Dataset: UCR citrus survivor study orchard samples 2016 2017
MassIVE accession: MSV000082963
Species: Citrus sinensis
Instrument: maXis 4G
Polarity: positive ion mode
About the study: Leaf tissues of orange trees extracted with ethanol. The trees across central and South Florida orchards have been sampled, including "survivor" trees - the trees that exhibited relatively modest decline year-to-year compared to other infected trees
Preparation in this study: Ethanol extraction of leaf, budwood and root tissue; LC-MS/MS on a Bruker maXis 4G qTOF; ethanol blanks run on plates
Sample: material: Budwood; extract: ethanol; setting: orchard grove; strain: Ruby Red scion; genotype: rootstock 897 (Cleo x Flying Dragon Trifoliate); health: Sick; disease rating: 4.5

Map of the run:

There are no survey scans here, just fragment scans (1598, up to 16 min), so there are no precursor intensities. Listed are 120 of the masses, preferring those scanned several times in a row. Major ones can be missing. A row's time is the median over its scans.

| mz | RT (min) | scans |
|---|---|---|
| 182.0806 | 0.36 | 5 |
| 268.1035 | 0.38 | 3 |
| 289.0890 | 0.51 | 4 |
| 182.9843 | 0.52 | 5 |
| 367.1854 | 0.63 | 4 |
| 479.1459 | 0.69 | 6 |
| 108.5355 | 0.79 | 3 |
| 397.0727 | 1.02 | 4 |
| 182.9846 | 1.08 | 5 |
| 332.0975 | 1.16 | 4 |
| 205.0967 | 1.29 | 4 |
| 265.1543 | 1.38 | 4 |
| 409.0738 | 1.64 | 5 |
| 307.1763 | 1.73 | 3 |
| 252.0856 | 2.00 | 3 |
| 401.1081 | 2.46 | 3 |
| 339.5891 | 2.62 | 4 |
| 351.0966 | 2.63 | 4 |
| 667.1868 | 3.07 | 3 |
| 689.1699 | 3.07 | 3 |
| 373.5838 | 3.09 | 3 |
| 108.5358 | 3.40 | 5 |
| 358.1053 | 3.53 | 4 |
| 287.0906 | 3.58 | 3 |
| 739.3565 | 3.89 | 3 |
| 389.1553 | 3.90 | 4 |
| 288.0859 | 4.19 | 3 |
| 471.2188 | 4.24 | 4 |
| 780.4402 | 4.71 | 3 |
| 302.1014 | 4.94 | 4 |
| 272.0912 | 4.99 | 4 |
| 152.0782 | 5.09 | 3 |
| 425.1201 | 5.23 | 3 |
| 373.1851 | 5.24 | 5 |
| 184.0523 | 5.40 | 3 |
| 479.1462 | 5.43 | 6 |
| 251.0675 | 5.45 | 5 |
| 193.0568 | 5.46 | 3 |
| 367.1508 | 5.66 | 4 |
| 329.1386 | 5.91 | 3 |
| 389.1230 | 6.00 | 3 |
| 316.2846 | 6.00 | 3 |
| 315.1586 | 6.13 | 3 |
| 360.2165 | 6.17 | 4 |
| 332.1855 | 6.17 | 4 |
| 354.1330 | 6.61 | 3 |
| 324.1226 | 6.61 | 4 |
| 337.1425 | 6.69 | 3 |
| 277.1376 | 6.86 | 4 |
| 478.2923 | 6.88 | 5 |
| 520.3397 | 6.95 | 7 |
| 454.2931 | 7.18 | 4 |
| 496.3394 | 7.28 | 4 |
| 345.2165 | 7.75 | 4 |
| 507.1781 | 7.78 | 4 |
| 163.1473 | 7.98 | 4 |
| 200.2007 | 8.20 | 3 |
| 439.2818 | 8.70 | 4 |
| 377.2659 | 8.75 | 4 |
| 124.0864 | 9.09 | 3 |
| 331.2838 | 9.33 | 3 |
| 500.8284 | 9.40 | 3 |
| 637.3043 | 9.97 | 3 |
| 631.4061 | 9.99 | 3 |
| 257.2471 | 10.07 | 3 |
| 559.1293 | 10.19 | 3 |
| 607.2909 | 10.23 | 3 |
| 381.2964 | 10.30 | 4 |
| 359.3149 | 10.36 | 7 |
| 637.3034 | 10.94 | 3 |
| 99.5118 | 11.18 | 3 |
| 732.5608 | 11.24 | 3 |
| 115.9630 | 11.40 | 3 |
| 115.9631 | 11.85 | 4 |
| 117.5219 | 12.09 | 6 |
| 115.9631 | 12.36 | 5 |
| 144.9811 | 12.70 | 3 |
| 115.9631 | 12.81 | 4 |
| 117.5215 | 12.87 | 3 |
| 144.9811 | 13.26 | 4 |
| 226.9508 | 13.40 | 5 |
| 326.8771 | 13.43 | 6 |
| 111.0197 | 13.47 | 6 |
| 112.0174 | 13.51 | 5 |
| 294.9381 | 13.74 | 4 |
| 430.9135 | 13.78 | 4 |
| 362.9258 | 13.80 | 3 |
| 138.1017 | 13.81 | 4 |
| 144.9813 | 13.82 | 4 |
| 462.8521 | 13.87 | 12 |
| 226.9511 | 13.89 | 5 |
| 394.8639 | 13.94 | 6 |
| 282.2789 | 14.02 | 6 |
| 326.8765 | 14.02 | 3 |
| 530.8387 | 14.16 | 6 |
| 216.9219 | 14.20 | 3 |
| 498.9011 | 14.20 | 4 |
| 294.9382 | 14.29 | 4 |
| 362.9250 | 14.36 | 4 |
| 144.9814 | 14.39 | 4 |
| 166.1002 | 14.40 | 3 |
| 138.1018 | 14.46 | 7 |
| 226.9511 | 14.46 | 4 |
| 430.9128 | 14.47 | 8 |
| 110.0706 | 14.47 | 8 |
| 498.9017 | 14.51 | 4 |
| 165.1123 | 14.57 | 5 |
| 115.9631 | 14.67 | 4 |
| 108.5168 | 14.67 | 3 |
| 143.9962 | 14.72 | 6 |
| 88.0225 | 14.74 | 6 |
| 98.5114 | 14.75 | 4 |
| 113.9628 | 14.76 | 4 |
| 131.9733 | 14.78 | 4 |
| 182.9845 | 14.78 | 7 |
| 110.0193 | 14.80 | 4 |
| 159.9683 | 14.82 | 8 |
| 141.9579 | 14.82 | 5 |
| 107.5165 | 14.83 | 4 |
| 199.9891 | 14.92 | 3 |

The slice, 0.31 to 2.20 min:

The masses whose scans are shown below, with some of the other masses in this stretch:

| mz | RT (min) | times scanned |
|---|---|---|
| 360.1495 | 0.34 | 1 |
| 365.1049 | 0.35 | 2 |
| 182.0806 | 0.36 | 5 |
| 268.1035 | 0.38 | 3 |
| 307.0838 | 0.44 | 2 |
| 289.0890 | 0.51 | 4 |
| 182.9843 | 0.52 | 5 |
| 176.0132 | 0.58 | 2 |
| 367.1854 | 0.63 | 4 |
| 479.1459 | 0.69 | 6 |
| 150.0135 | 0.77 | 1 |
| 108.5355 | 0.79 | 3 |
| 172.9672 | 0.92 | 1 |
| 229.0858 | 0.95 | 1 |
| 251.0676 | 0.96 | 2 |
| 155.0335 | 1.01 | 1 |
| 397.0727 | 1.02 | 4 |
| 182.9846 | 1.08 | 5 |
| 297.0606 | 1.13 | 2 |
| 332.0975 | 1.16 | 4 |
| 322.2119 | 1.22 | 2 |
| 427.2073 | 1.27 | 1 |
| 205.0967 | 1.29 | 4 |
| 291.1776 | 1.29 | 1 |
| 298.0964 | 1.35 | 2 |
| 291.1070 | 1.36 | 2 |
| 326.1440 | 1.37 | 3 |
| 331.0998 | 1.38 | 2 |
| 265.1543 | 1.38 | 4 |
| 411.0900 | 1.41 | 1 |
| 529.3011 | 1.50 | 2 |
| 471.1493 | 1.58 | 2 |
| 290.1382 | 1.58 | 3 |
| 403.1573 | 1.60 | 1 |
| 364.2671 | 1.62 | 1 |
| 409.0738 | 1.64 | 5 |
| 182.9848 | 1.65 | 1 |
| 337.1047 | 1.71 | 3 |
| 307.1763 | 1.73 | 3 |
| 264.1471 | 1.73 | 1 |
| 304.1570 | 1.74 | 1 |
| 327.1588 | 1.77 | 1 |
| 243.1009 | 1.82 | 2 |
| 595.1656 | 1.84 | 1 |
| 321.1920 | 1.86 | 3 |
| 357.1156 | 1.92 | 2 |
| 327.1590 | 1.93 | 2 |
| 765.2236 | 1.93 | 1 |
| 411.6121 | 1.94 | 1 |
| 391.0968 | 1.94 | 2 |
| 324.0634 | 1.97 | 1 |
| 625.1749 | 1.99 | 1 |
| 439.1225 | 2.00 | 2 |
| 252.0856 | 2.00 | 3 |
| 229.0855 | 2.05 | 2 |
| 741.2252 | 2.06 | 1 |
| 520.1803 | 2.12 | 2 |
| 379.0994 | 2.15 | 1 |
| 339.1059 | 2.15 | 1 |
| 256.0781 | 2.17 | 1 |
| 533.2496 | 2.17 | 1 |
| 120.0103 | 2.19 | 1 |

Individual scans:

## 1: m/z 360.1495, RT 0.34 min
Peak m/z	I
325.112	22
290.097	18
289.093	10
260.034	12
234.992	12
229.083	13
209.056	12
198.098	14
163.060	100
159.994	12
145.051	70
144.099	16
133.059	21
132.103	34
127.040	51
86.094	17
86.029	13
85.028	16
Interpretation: Ion formula C12H26NO11+; adduct and structure open.
Annotated peaks: 85.028 C4H5O2+; 127.040 C6H7O3+; 163.060 C6H11O5+; 198.098 C6H16NO6+; 289.093 C12H17O8+; 325.112 C12H21O10+ (H2O + NH3 lost)

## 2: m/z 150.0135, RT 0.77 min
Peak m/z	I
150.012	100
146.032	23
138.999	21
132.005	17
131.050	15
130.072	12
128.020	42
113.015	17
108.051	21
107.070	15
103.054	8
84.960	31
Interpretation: Not annotated.

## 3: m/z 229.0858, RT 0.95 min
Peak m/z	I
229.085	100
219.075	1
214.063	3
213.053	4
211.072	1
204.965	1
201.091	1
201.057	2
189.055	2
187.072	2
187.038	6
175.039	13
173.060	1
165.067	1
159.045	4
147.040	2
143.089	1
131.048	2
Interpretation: Ion formula C14H13O3+; adduct and structure open.
Annotated peaks: 131.048 C9H7O+ (C5H6O2 lost); 159.045 C10H7O2+ (C4H6O lost); 173.060 C11H9O2+ (C3H4O lost); 175.039 C10H7O3+ (C4H6 lost); 187.038 C11H7O3+ (C3H6 lost); 189.055 C11H9O3+ (C3H4 lost); 201.091 C13H13O2+ (CO lost); 213.053 C13H9O3+ (CH4 lost); 229.085 C14H13O3+ (precursor)

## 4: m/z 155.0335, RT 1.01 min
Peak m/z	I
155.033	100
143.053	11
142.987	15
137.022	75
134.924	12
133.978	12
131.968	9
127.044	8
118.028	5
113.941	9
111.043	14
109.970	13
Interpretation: C7H7O4+; most likely C7H6O4 as [M+H]+. No structure assigned.
Annotated peaks: 111.043 C6H7O2+ (CO2 lost); 137.022 C7H5O3+ (H2O lost); 155.033 C7H7O4+ (precursor)
Structure candidates for C7H6O4 [M+H]+, most likely first: 2,5-dihydroxybenzoic acid, O=C(O)c1cc(O)ccc1O: 0.28; 4-acetyl-4H-pyran-2,3-dione, CC(=O)C1C=COC(=O)C1=O: 0.06; none of these: 0.66

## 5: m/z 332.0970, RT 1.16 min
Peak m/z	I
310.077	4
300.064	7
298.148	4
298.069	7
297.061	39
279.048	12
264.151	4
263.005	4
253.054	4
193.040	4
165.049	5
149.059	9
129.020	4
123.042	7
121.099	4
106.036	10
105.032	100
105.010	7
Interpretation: C13H18NO9+; most likely C13H14O9 as [M+NH4]+. No structure assigned.
Annotated peaks: 105.032 C7H5O+; 149.059 C9H9O2+; 253.054 C8H13O9+ (C5H5N lost); 279.048 C13H11O7+ (2 H2O + NH3 lost); 297.061 C13H13O8+ (H2O + NH3 lost)

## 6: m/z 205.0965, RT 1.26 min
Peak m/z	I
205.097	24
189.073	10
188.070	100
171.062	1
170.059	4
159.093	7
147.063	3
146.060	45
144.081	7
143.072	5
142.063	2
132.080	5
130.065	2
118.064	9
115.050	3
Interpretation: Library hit: Tryptophan; C11H12N2O2; [M+H]+; c1cccc2[nH]cc(CC(N)C(=O)O)c12. Alternative with the same formula: O=C(O)CNCc1c[nH]c2ccccc12. Belongs to Organoheterocyclic compounds > Indoles and derivatives.
Annotated peaks: 115.050 C4H7N2O2+ (C7H6 lost); 118.064 C8H8N+ (C3H5NO2 lost); 130.065 C9H8N+ (C2H5NO2 lost); 132.080 C9H10N+ (C2H3NO2 lost); 144.081 C10H10N+ (CH3NO2 lost); 146.060 C9H8NO+ (C2H5NO lost); 159.093 C10H11N2+ (CH2O2 lost); 170.059 C11H8NO+ (H2O + NH3 lost); 188.070 C11H10NO2+ (NH3 lost); 205.097 C11H13N2O2+ (precursor)

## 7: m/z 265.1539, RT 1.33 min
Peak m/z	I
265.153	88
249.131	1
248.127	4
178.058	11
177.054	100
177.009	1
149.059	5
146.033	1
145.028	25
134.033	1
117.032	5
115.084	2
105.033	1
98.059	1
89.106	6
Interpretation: Feruloylputrescine, C14H20N2O3, [M+H]+, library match (level 2). SMILES COc1cc(C=CC(=O)NCCCCN)ccc1O. (Phenylpropanoids and polyketides > Cinnamic acids and derivatives).
Annotated peaks: 89.106 C4H13N2+; 105.033 C7H5O+; 117.032 C8H5O+; 145.028 C9H5O2+; 149.059 C9H9O2+; 177.054 C10H9O3+ feruloyl acylium; 248.127 C14H18NO3+ (NH3 lost); 265.153 C14H21N2O3+ (precursor)

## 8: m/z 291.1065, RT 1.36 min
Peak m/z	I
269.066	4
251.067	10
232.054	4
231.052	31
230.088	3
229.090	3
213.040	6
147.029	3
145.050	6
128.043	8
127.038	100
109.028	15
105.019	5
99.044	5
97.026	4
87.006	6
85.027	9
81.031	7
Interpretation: Ion formula C12H19O8+; adduct and structure open. Class: Organooxygen compounds.
Annotated peaks: 85.027 C4H5O2+; 99.044 C5H7O2+; 105.019 C3H5O4+; 109.028 C6H5O2+; 127.038 C6H7O3+; 145.050 C6H9O4+; 213.040 C9H9O6+
Structure candidates for C12H20O9 [M+H-H2O]+, most likely first: CC(C)OC1OC(COC(=O)CC(=O)O)C(O)C(O)C1O (in silico): 0.18; none of these: 0.82

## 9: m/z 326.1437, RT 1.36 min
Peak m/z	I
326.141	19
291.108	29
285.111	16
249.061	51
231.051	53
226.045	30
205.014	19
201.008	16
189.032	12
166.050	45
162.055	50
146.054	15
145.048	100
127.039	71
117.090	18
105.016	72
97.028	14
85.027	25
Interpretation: Ion formula C12H24NO9+; adduct and structure open. Class: Organooxygen compounds.
Annotated peaks: 97.028 C5H5O2+; 117.090 C6H13O2+; 127.039 C6H7O3+; 145.048 C6H9O4+; 162.055 C9H8NO2+; 166.050 C8H8NO3+; 231.051 C9H11O7+; 249.061 C9H13O8+; 291.108 C12H19O8+ (H2O + NH3 lost); 326.141 C12H24NO9+ (precursor)

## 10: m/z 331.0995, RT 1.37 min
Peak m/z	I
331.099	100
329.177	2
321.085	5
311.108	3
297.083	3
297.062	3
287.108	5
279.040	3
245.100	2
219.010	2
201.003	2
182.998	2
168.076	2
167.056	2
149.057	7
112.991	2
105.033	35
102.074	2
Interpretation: C12H20NaO9+; most likely C12H20O9 as [M+Na]+. No structure assigned. This ion alone may not settle the call.
Annotated peaks: 105.033 C7H5O+; 149.057 C7H10NaO2+; 167.056 C5H11O6+; 219.010 C5H8NaO8+; 245.100 C9H18NaO6+ (C3H2O3 lost); 287.108 C11H20NaO7+ (CO2 lost); 331.099 C12H20NaO9+ (precursor)

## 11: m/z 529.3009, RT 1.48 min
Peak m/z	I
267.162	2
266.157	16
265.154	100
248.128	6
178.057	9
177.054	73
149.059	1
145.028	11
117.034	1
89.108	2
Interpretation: Ion formula C28H41N4O6+; adduct and structure open. Class: Cinnamic acids and derivatives.
Annotated peaks: 145.028 C9H5O2+; 177.054 C10H9O3+; 248.128 C14H18NO3+; 265.154 C14H21N2O3+

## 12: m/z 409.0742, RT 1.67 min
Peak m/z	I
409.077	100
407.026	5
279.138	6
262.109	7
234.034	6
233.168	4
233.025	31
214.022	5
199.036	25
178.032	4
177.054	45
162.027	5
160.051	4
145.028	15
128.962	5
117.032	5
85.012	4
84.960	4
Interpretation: C16H18NaO11+; most likely C16H18O11 as [M+Na]+. No structure assigned.
Annotated peaks: 117.032 C8H5O+; 145.028 C9H5O2+; 177.054 C10H9O3+; 199.036 C10H8NaO3+; 233.025 C6H10NaO8+; 409.077 C16H18NaO11+ (precursor)
Structure candidates for C16H18O11 [M+Na]+, most likely first: O-Feruloylgalactaric acid, COc1cc(C=CC(=O)OC(C(=O)O)C(O)C(O)C(O)C(=O)O)ccc1O: 0.20; none of these: 0.80

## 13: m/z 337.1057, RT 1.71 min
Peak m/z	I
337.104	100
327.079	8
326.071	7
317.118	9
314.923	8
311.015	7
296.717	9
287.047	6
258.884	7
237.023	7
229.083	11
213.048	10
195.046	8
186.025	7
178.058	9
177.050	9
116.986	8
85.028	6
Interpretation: Tentative composition C18H18NaO5+. A better scan would help confirm this.

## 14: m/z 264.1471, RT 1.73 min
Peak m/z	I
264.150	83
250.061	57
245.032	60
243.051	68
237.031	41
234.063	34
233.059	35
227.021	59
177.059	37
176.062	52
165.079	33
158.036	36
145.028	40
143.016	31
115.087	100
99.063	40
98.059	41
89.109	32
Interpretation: Low-mass fragments fit 115.087 C5H11N2O+.

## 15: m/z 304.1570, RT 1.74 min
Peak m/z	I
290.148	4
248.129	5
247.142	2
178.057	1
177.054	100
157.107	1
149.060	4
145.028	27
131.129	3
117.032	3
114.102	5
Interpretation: Ion formula C17H22NO4+; adduct and structure open.
Annotated peaks: 145.028 C9H5O2+; 177.054 C10H9O3+; 248.129 C14H18NO3+ (C3H4O lost)

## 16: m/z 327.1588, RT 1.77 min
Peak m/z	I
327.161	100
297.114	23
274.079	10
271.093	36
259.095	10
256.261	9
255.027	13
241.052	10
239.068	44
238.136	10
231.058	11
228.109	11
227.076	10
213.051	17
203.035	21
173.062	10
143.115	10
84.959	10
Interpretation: Ion formula C20H23O4+; adduct and structure open.

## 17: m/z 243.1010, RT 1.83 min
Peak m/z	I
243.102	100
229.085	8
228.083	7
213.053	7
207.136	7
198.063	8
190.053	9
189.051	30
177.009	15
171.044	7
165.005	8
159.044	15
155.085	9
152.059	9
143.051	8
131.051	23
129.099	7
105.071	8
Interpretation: Ion formula C15H15O3+; adduct and structure open. A better scan would help confirm this.

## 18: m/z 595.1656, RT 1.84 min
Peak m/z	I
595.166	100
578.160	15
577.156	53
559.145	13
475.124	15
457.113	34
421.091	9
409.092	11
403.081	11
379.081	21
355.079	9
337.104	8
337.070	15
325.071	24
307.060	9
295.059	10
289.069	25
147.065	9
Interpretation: Ion formula C27H31O15+; adduct and structure open.
Annotated peaks: 147.065 C6H11O4+; 289.069 C15H13O6+; 295.059 C17H11O5+; 307.060 C18H11O5+; 325.071 C18H13O6+; 337.070 C19H13O6+; 337.104 C20H17O5+; 355.079 C19H15O7+; 457.113 C23H21O10+; 475.124 C23H23O11+; 559.145 C27H27O13+ (2 H2O lost); 577.156 C27H29O14+ (H2O lost); 595.166 C27H31O15+ (precursor)

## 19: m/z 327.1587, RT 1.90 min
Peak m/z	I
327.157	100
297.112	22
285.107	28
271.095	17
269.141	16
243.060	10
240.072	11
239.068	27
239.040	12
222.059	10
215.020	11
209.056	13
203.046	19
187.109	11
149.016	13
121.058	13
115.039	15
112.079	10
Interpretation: Tentative composition C20H23O4+.

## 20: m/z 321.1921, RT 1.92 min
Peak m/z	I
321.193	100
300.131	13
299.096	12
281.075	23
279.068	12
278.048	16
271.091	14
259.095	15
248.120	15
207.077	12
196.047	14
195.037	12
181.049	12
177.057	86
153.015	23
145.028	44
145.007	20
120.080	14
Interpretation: Ion formula C16H25N4O3+; adduct and structure open. A better scan would help confirm this.

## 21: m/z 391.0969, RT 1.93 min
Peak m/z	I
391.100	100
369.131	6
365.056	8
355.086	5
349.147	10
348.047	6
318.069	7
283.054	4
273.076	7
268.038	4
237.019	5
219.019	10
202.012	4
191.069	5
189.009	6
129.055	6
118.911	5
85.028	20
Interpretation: Tentative composition C17H20NaO9+. This ion alone may not settle the call.

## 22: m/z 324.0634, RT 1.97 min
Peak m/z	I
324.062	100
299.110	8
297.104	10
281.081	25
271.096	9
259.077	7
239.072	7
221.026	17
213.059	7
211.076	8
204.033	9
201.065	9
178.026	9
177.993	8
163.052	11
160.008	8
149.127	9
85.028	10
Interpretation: Low-mass fragments fit 85.028 C4H5O2+.

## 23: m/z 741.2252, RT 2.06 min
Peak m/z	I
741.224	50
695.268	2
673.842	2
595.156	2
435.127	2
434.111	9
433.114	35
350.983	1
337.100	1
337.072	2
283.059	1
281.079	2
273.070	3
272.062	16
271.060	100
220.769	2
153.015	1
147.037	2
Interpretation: Ion formula C33H41O19+; adduct and structure open. Class: Flavonoids.
Annotated peaks: 271.060 C15H11O5+; 433.114 C21H21O10+; 741.224 C33H41O19+ (precursor)
Structure candidates, most likely first: Pelargonidin 3-robinobioside-5-glucoside, CC1OC(OCC2OC(Oc3cc4c(OC5OC(CO)C(O)C(O)C5O)cc(O)cc4[o+]c3-c3ccc(O)cc3)C(O)C(O)C2O)C(O)C(O)C1O as [M]+: 0.15; CC1OC(OC2C(Oc3cc(O)c4c(=O)cc(-c5ccc(OC6OC(CO)C(O)C(O)C6O)cc5)oc4c3)OC(CO)C(O)C2O)C(O)C(O)C1O as [M+H]+: 0.06; CC1OC(OCC2OC(Oc3cc4c(O)cc(OC5OC(CO)C(O)C(O)C5O)cc4[o+]c3-c3ccc(O)cc3)C(O)C(O)C2O)C(O)C(O)C1O as [M]+: 0.03; none of these: 0.76

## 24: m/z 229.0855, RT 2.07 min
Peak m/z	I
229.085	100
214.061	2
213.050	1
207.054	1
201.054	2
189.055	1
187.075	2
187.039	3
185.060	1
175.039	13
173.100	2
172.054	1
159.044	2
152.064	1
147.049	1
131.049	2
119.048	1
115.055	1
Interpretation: Ion formula C14H13O3+; adduct and structure open. Class: Coumarins and derivatives. Possibly formed in the source.
Annotated peaks: 115.055 C9H7+; 119.048 C8H7O+; 131.049 C9H7O+ (C5H6O2 lost); 159.044 C10H7O2+ (C4H6O lost); 175.039 C10H7O3+ (C4H6 lost); 185.060 C12H9O2+ (C2H4O lost); 187.039 C11H7O3+ (C3H6 lost); 187.075 C12H11O2+ (C2H2O lost); 189.055 C11H9O3+ (C3H4 lost); 201.054 C12H9O3+ (C2H4 lost); 229.085 C14H13O3+ (precursor)

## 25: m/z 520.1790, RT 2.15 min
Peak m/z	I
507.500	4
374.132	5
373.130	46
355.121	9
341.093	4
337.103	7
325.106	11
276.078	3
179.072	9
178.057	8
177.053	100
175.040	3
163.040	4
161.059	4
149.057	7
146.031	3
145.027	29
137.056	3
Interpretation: C25H30NO11+; most likely C25H29NO11 as [M+H]+. No structure assigned. Class: Carboxylic acids and derivatives.
Annotated peaks: 177.053 C10H9O3+; 179.072 C10H11O3+; 325.106 C19H17O5+; 355.121 C13H23O11+
Structure candidates for C25H29NO11 [M+H]+, most likely first: COc1cc(C(O)C(CO)Oc2ccc(C=CC(=O)NC(CCC(=O)O)C(=O)O)cc2OC)ccc1O (in silico): 0.21; none of these: 0.79

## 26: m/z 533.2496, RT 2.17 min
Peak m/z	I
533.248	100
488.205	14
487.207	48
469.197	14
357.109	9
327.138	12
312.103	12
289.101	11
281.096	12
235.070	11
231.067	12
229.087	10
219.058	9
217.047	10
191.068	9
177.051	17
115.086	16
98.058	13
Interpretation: Neutral losses: C2H6O to 487.207. Ranked ion formulas (unconfirmed): C28H38KN4O4+ 0.51. Top candidate: [M+K]+ of C28H38N4O4. Under C28H38KN4O4+: fragments: 487.207 C26H32KN4O3+, 469.197 C26H30KN4O2+, 357.109 C19H18KN4O+, 289.101 C23H13+, 281.096 C21H13O+, 235.070 C11H11N2O4+, 219.058 C14H12K+, 217.047 C8H10KN4O+, 191.068 C7H12KN4+, 115.086 C5H11N2O+.

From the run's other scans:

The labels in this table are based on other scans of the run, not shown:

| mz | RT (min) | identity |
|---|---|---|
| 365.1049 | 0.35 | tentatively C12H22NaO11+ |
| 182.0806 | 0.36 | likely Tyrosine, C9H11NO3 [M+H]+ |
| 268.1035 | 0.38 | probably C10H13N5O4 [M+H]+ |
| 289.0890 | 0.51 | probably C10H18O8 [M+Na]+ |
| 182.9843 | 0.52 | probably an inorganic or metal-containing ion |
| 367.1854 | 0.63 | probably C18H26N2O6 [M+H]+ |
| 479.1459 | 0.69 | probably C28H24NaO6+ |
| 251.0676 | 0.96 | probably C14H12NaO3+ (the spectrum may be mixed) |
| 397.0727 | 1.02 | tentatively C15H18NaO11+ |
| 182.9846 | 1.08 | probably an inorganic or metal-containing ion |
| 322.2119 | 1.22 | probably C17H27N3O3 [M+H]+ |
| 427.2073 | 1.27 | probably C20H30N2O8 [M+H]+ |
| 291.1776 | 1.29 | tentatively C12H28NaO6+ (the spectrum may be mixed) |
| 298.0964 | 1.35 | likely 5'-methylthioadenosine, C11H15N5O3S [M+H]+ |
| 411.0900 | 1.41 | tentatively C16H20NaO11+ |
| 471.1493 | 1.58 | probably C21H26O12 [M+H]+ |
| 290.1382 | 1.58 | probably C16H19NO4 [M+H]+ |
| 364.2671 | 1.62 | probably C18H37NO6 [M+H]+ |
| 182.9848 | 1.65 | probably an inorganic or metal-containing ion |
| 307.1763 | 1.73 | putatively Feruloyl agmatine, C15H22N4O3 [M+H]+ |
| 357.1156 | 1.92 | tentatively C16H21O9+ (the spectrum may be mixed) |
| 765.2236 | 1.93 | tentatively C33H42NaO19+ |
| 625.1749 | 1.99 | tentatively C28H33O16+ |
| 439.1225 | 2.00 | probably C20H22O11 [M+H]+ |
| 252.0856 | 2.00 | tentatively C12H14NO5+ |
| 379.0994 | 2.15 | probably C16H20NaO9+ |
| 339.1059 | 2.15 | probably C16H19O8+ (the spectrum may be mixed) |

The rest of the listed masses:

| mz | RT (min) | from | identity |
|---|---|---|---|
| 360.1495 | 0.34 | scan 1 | C12H26NO11+ |
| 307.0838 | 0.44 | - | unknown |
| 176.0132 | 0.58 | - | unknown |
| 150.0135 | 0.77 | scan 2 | unknown |
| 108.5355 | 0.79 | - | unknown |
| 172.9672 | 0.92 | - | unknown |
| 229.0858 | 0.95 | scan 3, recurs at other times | C14H13O3+ (perhaps background, or a peak's tail) |
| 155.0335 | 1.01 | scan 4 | probably C7H6O4 [M+H]+ |
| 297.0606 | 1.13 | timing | probably [M+H-H2O]+ of the molecule that gives 332.0975 (C13H14O9) |
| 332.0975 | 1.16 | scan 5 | probably C13H14O9 [M+NH4]+ |
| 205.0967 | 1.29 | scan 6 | putatively Tryptophan or an isomer, C11H12N2O2 [M+H]+ |
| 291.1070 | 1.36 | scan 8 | C12H19O8+ |
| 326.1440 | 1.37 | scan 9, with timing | probably [M+NH4]+ of the molecule that gives 331.0998 (C12H20O9) |
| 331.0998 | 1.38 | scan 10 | probably C12H20O9 [M+Na]+ |
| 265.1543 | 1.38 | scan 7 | putatively Feruloylputrescine, C14H20N2O3 [M+H]+ |
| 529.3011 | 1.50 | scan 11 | C28H41N4O6+ |
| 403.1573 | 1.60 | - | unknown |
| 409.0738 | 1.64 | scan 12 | probably C16H18O11 [M+Na]+ |
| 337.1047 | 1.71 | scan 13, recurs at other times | tentatively C18H18NaO5+ (perhaps background, or a peak's tail) |
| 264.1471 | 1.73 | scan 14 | unknown |
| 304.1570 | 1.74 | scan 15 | C17H22NO4+ |
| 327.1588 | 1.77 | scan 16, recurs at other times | probably C20H23O4+ (perhaps background, or a peak's tail) |
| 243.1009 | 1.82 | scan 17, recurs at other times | probably C15H15O3+ (perhaps background, or a peak's tail) |
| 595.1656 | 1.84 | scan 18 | C27H31O15+ |
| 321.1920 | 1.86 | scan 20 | probably C16H25N4O3+ |
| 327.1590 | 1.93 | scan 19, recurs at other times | tentatively C20H23O4+ (perhaps background, or a peak's tail) |
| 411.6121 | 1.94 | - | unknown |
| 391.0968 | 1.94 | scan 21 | tentatively C17H20NaO9+ |
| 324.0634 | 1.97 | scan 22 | unknown |
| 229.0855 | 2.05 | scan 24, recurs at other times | C14H13O3+ (perhaps background, or a peak's tail) |
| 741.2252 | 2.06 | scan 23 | C33H41O19+ |
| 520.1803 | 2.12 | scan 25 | probably C25H29NO11 [M+H]+ |
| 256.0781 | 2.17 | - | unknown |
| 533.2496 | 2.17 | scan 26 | unknown |
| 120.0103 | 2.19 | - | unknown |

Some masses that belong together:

- At 1.16 min, 2 masses probably come from one molecule, C13H14O9: 332.0975 [M+NH4]+ and 297.0606 [M+H-H2O]+.
- At 1.38 min, 2 masses probably come from one molecule, C12H20O9: 331.0998 [M+Na]+ and 326.1440 [M+NH4]+.